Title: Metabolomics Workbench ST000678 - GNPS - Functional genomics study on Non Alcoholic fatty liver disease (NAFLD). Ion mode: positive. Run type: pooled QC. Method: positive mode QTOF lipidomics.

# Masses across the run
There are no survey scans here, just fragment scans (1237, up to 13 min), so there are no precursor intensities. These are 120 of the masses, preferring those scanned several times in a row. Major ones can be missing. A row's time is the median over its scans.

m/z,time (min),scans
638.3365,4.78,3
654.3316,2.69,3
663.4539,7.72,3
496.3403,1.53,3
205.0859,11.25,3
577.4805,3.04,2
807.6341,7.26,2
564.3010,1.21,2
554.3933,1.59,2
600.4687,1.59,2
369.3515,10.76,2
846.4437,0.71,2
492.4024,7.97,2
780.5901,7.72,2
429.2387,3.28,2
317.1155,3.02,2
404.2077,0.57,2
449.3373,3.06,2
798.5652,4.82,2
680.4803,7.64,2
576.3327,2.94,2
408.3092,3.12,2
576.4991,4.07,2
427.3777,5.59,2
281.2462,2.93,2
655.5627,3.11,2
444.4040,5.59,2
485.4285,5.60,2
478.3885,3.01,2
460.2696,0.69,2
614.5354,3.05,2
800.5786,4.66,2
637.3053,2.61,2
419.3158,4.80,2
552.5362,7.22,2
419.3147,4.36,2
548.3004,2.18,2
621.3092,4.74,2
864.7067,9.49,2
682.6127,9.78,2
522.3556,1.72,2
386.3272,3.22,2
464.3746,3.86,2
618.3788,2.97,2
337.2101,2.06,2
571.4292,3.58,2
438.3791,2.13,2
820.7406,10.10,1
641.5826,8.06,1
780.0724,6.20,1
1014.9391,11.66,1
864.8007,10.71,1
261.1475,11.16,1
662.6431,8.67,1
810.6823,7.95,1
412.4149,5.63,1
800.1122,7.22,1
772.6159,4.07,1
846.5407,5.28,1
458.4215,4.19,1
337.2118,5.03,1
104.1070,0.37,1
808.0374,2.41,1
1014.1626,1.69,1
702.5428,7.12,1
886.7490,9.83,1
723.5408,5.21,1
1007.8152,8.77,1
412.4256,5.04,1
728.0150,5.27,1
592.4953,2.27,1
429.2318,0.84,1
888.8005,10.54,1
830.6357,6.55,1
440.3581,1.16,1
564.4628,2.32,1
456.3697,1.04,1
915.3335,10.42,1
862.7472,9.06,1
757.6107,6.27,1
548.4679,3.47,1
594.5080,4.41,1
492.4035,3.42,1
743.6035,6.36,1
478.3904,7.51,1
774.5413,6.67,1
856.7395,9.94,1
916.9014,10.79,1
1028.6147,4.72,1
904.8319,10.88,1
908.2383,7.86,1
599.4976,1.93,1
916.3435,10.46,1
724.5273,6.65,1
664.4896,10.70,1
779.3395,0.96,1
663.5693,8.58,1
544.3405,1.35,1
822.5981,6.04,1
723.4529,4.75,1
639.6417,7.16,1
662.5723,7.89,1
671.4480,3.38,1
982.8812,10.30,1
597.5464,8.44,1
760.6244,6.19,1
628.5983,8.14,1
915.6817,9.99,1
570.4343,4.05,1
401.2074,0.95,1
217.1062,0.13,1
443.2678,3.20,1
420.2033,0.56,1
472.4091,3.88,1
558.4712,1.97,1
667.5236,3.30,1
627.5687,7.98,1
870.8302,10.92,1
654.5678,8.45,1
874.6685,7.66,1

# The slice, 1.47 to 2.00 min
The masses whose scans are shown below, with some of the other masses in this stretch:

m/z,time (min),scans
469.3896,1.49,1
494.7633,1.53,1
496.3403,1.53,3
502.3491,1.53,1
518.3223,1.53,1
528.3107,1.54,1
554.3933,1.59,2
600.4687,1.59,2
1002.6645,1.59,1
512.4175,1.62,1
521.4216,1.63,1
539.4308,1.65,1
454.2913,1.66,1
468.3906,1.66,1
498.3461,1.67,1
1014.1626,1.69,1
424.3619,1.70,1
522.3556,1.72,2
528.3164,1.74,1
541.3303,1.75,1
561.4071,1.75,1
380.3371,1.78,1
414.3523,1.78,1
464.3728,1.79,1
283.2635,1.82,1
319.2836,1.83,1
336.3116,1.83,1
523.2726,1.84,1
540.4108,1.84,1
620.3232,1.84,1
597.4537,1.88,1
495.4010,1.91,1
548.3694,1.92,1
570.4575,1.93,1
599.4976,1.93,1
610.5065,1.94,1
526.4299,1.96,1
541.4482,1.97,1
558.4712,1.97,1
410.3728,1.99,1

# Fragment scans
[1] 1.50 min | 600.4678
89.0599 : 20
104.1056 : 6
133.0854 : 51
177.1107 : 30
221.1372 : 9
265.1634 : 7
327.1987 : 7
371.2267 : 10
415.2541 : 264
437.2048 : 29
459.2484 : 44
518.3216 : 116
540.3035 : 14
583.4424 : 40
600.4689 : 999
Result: Tentatively Polidocanol, CCCCCCCCCCCCOCCOCCOCCOCCOCCOCCOCCOCCOCCO or a related isomer (C30H62O10, [M+NH4]+). Confidence 0.66. Class: Organooxygen compounds.
Peak formulas, by exact mass:
- 89.0599 = C4H9O2+
- 133.0854 = C6H13O3+
- 415.2541 = C18H39O10+
- 583.4424 = C30H63O10+ (loss of NH3)
- 600.4689 = C30H66NO10+ (precursor)

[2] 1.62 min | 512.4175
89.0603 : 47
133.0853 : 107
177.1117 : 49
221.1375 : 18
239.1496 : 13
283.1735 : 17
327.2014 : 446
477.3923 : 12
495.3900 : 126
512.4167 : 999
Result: Ion C26H58NO8+, likely [M+NH4]+ of C26H54O8; structure open. Confidence 0.97.
Possible structures for C26H54O8 [M+NH4]+ (probability):
- Dodecylheptaglycol, CCCCCCCCCCCCOCCOCCOCCOCCOCCOCCOCCO, p=0.18
- CCCCCCCCCCC(C)OCCOCCOCCOCCOCCOCCOCCO (in silico), p=0.07
- CCCCCCCC(CCCC)OCCOCCOCCOCCOCCOCCOCCO, p=0.06
- something else, p=0.69
Peak formulas, by exact mass:
- 89.0603 = C4H9O2+
- 133.0853 = C6H13O3+
- 177.1117 = C8H17O4+
- 221.1375 = C10H21O5+
- 327.2014 = C14H31O8+
- 495.3900 = C26H55O8+ (loss of NH3)
- 512.4167 = C26H58NO8+ (precursor)

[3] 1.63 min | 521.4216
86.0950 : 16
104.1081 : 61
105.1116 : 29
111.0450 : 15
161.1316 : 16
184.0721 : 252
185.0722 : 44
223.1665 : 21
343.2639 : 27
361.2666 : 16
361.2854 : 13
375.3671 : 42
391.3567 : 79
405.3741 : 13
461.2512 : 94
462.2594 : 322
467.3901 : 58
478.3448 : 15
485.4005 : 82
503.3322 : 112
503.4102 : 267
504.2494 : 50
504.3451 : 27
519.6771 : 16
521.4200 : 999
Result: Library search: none. Formula: undetermined. Losses from the precursor: H2O to 503.4102, 2 H2O to 485.4005, 3 H2O to 467.3901.

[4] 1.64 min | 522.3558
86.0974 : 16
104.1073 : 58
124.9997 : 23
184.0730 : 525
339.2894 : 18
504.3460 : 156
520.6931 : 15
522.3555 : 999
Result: lysophosphatidylcholine; LPC 18:1; C26H52NO7P; [M+H]+.
Peak formulas, by exact mass:
- 104.1073 = C5H14NO+
- 124.9997 = C2H6O4P+
- 184.0730 = C5H15NO4P+
- 504.3460 = C26H51NO6P+ (loss of H2O)
- 522.3555 = C26H53NO7P+ (precursor)

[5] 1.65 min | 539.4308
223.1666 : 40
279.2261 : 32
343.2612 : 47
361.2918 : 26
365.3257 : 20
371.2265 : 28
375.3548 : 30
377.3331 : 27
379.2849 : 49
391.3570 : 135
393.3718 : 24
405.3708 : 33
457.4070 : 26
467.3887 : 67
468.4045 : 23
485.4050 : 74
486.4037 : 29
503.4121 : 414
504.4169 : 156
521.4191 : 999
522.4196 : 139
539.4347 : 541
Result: Ion C32H59O6+, likely [M+H]+ of C32H58O6; structure open. Confidence 0.72.
Possible structures for C32H58O6 [M+H]+ (probability):
- 13,20-dioxodotriacontanedioic acid, O=C(O)CCCCCCCCCCCC(=O)CCCCCCC(=O)CCCCCCCCCCCC(=O)O, p=0.11
- something else, p=0.89
Peak formulas, by exact mass:
- 379.2849 = C23H39O4+
- 391.3570 = C26H47O2+
- 467.3887 = C32H51O2+
- 503.4121 = C32H55O4+ (loss of 2 H2O)
- 521.4191 = C32H57O5+ (loss of H2O)
- 539.4347 = C32H59O6+ (precursor)

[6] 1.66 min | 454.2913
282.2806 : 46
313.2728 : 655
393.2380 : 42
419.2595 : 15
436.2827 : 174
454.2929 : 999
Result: Level 3: LPE 16:0 | C21H44NO7P | [M+H]+. Branching and the place of the chain on the backbone are not determined.
Peak formulas, by exact mass:
- 282.2806 = C18H36NO+
- 313.2728 = C19H37O3+
- 393.2380 = C19H38O6P+ (loss of C2H7NO)
- 436.2827 = C21H43NO6P+ (loss of H2O)
- 454.2929 = C21H45NO7P+ (precursor)

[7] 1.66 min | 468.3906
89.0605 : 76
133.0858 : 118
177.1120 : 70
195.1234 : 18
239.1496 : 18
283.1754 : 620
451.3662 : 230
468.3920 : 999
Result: Ion C24H54NO7+, likely [M+NH4]+ of C24H50O7; structure open. Confidence 0.98.
Possible structures for C24H50O7 [M+NH4]+ (probability):
- Hexaethylene glycol monododecyl ether, CCCCCCCCCCCCOCCOCCOCCOCCOCCOCCO, p=0.45
- CCCCCCCCCCC(C)OCCOCCOCCOCCOCCOCCO (in silico), p=0.04
- CCCCCCCC(CCCC)OCCOCCOCCOCCOCCOCCO, p=0.03
- something else, p=0.48
Peak formulas, by exact mass:
- 283.1754 = C12H27O7+
- 468.3920 = C24H54NO7+ (precursor)

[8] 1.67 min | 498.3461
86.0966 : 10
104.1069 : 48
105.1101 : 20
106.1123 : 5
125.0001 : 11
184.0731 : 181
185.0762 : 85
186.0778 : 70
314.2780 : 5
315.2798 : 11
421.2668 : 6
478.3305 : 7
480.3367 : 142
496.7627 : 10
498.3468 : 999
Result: Composition C24H51NO7P+; not identified further. The selected precursor is its M+2 isotope peak.

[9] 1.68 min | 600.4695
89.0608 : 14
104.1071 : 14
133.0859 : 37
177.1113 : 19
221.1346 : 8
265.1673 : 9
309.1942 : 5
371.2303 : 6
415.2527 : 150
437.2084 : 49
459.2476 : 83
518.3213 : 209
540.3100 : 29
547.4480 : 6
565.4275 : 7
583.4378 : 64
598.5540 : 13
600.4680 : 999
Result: Composition C30H66NO10+; not identified further.

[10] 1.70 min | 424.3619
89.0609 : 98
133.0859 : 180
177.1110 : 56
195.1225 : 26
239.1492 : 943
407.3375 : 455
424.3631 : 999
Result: Likely Laureth-5, CCCCCCCCCCCCOCCOCCOCCOCCOCCO or a close isomer (C22H46O6, [M+NH4]+). Confidence 0.78.
Peak formulas, by exact mass:
- 239.1492 = C10H23O6+
- 407.3375 = C22H47O6+ (loss of NH3)
- 424.3631 = C22H50NO6+ (precursor)

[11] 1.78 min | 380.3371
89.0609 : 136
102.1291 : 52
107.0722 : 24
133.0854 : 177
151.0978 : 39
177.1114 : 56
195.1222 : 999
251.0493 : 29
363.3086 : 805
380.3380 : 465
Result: Likely 3,6,9,12-Tetraoxatetracosan-1-ol, CCCCCCCCCCCCOCCOCCOCCOCCO or a close isomer (C20H42O5, [M+NH4]+). Confidence 0.79. Class: Organooxygen compounds.
Peak formulas, by exact mass:
- 195.1222 = C8H19O5+
- 363.3086 = C20H43O5+ (loss of NH3)
- 380.3380 = C20H46NO5+ (precursor)

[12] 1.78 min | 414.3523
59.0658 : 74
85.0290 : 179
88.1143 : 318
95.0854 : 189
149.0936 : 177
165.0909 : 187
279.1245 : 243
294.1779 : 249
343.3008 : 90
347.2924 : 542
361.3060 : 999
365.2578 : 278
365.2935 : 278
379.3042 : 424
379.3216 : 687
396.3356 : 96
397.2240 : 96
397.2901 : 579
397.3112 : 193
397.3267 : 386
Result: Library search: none. Formula: undetermined. Losses from the precursor: NH3 to 397.3267. Fragments with one fitting formula: 95.0854 C7H11+, 85.0290 C4H5O2+.

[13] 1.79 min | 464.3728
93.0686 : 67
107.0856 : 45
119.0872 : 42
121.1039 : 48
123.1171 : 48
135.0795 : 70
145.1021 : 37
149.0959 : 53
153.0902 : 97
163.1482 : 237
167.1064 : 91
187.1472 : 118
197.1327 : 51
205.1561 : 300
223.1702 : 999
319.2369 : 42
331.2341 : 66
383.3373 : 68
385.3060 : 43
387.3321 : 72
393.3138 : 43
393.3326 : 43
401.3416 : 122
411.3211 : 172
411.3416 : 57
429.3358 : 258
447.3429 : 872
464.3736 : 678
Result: Ion C28H50NO4+, likely [M+NH4]+ of C28H46O4; structure open. Confidence 0.77.
Peak formulas, by exact mass:
- 107.0856 = C8H11+
- 123.1171 = C9H15+
- 135.0795 = C9H11O+
- 149.0959 = C10H13O+
- 153.0902 = C9H13O2+
- 163.1482 = C12H19+
- 167.1064 = C10H15O2+
- 187.1472 = C14H19+
- 197.1327 = C15H17+
- 223.1702 = C14H23O2+
- 393.3138 = C28H41O+
- 401.3416 = C27H45O2+ (loss of CH5NO2)
- 429.3358 = C28H45O3+ (loss of H2O + NH3)
- 464.3736 = C28H50NO4+ (precursor)

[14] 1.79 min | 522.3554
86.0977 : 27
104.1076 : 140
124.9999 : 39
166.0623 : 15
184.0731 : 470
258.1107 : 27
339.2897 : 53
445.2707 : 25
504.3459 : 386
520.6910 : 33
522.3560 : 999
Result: Fragments are those of a lysophosphatidylcholine. Mass fits LPC 18:1, C26H52NO7P, as [M+H]+.
Peak formulas, by exact mass:
- 104.1076 = C5H14NO+
- 124.9999 = C2H6O4P+
- 184.0731 = C5H15NO4P+
- 258.1107 = C8H21NO6P+
- 339.2897 = C21H39O3+
- 445.2707 = C23H42O6P+
- 504.3459 = C26H51NO6P+ (loss of H2O)
- 522.3560 = C26H53NO7P+ (precursor)

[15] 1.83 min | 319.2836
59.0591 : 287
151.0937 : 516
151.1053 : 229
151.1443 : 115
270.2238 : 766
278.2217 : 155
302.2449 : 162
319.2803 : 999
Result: Composition C18H39O4+; not identified further. A better scan would help confirm this.

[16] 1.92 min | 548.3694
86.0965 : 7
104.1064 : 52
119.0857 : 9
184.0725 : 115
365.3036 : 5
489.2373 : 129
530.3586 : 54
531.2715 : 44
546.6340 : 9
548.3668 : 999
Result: [M+H]+ of LPC 20:2, C28H54NO7P (rule-based lipid annotation). The chain is known only by its carbons and double bonds.
Peak formulas, by exact mass:
- 86.0965 = C5H12N+
- 104.1064 = C5H14NO+
- 119.0857 = C9H11+
- 184.0725 = C5H15NO4P+
- 365.3036 = C23H41O3+
- 530.3586 = C28H53NO6P+ (loss of H2O)
- 548.3668 = C28H55NO7P+ (precursor)

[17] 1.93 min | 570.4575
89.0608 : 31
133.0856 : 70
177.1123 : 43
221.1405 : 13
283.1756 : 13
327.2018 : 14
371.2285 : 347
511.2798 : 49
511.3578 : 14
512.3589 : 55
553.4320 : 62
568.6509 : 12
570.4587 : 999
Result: Ion C29H64NO9+, likely [M+NH4]+ of C29H60O9; structure open. Confidence 0.95.
Possible structures for C29H60O9 [M+NH4]+ (probability):
- CCCCCCCCCCCC(C)OCCOCCOCCOCCOCCOCCOCCOCCO, p=0.23
- CCCCCCCCCCCCCOCCOCCOCCOCCOCCOCCOCCOCCO, p=0.06
- CCCCCCC(CCCCCC)OCCOCCOCCOCCOCCOCCOCCOCCO (in silico), p=0.03
- something else, p=0.68
Peak formulas, by exact mass:
- 89.0608 = C4H9O2+
- 133.0856 = C6H13O3+
- 177.1123 = C8H17O4+
- 327.2018 = C14H31O8+
- 371.2285 = C16H35O9+
- 553.4320 = C29H61O9+ (loss of NH3)
- 570.4587 = C29H64NO9+ (precursor)

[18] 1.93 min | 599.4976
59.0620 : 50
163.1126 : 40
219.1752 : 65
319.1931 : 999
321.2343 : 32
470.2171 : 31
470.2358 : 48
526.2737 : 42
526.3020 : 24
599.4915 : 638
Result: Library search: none. Ranked ion formulas (unconfirmed): C34H67N2O6+ 0.11.

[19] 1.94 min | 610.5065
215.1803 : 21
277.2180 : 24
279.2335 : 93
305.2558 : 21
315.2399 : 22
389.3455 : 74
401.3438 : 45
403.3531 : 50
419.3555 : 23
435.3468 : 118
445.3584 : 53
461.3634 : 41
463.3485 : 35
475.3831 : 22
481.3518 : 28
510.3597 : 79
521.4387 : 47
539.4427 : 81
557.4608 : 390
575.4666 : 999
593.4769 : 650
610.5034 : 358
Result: Ion C36H68NO6+, likely [M+NH4]+ of C36H64O6; structure open. Confidence 0.97.
Peak formulas, by exact mass:
- 279.2335 = C18H31O2+
- 435.3468 = C27H47O4+
- 521.4387 = C36H57O2+
- 539.4427 = C36H59O3+
- 575.4666 = C36H63O5+ (loss of H2O + NH3)
- 593.4769 = C36H65O6+ (loss of NH3)
- 610.5034 = C36H68NO6+ (precursor)

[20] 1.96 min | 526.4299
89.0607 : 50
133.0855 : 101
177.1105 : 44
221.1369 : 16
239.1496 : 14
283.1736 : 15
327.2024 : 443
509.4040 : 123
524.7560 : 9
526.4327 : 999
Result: Ion C27H60NO8+, likely [M+NH4]+ of C27H56O8; structure open. Confidence 0.92.
Peak formulas, by exact mass:
- 327.2024 = C14H31O8+
- 509.4040 = C27H57O8+ (loss of NH3)
- 526.4327 = C27H60NO8+ (precursor)

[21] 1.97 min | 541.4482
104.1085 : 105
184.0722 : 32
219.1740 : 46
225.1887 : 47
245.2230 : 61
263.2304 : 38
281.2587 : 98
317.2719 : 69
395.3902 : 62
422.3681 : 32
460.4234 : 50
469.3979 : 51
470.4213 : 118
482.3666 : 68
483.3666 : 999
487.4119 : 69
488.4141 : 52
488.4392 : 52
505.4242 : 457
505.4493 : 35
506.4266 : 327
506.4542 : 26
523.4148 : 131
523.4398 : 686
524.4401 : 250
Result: Ion formula probably C32H61O6+. This ion alone may not settle the call.

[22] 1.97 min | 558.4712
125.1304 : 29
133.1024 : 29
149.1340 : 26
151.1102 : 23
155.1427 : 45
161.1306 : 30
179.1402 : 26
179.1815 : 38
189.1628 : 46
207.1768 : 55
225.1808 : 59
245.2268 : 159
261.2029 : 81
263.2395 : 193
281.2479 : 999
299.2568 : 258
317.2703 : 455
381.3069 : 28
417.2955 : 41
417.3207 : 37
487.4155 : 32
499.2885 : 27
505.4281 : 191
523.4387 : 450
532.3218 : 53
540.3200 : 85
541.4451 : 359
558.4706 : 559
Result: Ion formula probably C32H64NO6+. Confidence 0.89.
Peak formulas, by exact mass:
- 155.1427 = C10H19O+
- 189.1628 = C14H21+
- 245.2268 = C18H29+
- 281.2479 = C18H33O2+
- 299.2568 = C18H35O3+
- 317.2703 = C18H37O4+
- 505.4281 = C32H57O4+ (loss of 2 H2O + NH3)
- 523.4387 = C32H59O5+ (loss of H2O + NH3)
- 541.4451 = C32H61O6+ (loss of NH3)
- 558.4706 = C32H64NO6+ (precursor)

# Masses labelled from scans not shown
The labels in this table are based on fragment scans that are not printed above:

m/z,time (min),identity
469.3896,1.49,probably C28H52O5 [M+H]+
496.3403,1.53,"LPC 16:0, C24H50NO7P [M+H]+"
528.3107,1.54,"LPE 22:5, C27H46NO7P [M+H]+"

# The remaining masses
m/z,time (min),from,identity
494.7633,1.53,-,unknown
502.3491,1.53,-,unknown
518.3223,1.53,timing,probably [M+Na]+ of the molecule that gives 496.3403 (LPC 16:0)
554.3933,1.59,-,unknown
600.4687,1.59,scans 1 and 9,"tentatively Polidocanol or an isomer, C30H62O10 [M+NH4]+, usually a lab contaminant"
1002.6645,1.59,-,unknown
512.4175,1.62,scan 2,"probably C26H54O8 [M+NH4]+, in a PEG-type series, so probably a contaminant"
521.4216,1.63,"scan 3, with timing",probably [M+H-H2O]+ of the molecule that gives 539.4308 (C32H58O6)
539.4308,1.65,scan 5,probably C32H58O6 [M+H]+
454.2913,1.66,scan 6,"LPE 16:0, C21H44NO7P [M+H]+"
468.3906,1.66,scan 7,"probably C24H50O7 [M+NH4]+, in a PEG-type series, so probably a contaminant"
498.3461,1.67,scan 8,perhaps an isotope peak of C24H51NO7P+
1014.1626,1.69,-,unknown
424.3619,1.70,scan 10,"likely Laureth-5 or an isomer, C22H46O6 [M+NH4]+, usually a lab contaminant"
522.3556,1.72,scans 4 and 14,"LPC 18:1, C26H52NO7P [M+H]+"
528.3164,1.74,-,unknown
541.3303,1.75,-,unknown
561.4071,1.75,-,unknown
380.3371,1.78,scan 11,"likely 3,6,9,12-Tetraoxatetracosan-1-ol or an isomer, C20H42O5 [M+NH4]+, usually a lab contaminant"
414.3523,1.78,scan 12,unknown
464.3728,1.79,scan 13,probably C28H46O4 [M+NH4]+
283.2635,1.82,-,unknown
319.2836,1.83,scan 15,probably C18H39O4+
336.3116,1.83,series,"probably a PEG-type polymer or detergent, one of a series 44.026 Da apart in neutral mass"
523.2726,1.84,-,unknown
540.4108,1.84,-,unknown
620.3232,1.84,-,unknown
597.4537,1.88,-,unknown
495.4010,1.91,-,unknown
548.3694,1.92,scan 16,"LPC 20:2, C28H54NO7P [M+H]+"
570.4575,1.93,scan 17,"probably C29H60O9 [M+NH4]+, in a PEG-type series, so probably a contaminant"
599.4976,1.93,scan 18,unknown
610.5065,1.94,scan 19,probably C36H64O6 [M+NH4]+
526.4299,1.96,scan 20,"probably C27H56O8 [M+NH4]+, in a PEG-type series, so probably a contaminant"
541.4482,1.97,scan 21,tentatively C32H61O6+
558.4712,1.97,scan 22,tentatively C32H64NO6+
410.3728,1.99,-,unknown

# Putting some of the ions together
- At 1.53 min, 2 masses probably come from one molecule, LPC 16:0 (C24H50NO7P): 496.3403 [M+H]+ and 518.3223 [M+Na]+.
- At 1.65 min, 2 masses probably come from one molecule, C32H58O6: 539.4308 [M+H]+ and 521.4216 [M+H-H2O]+.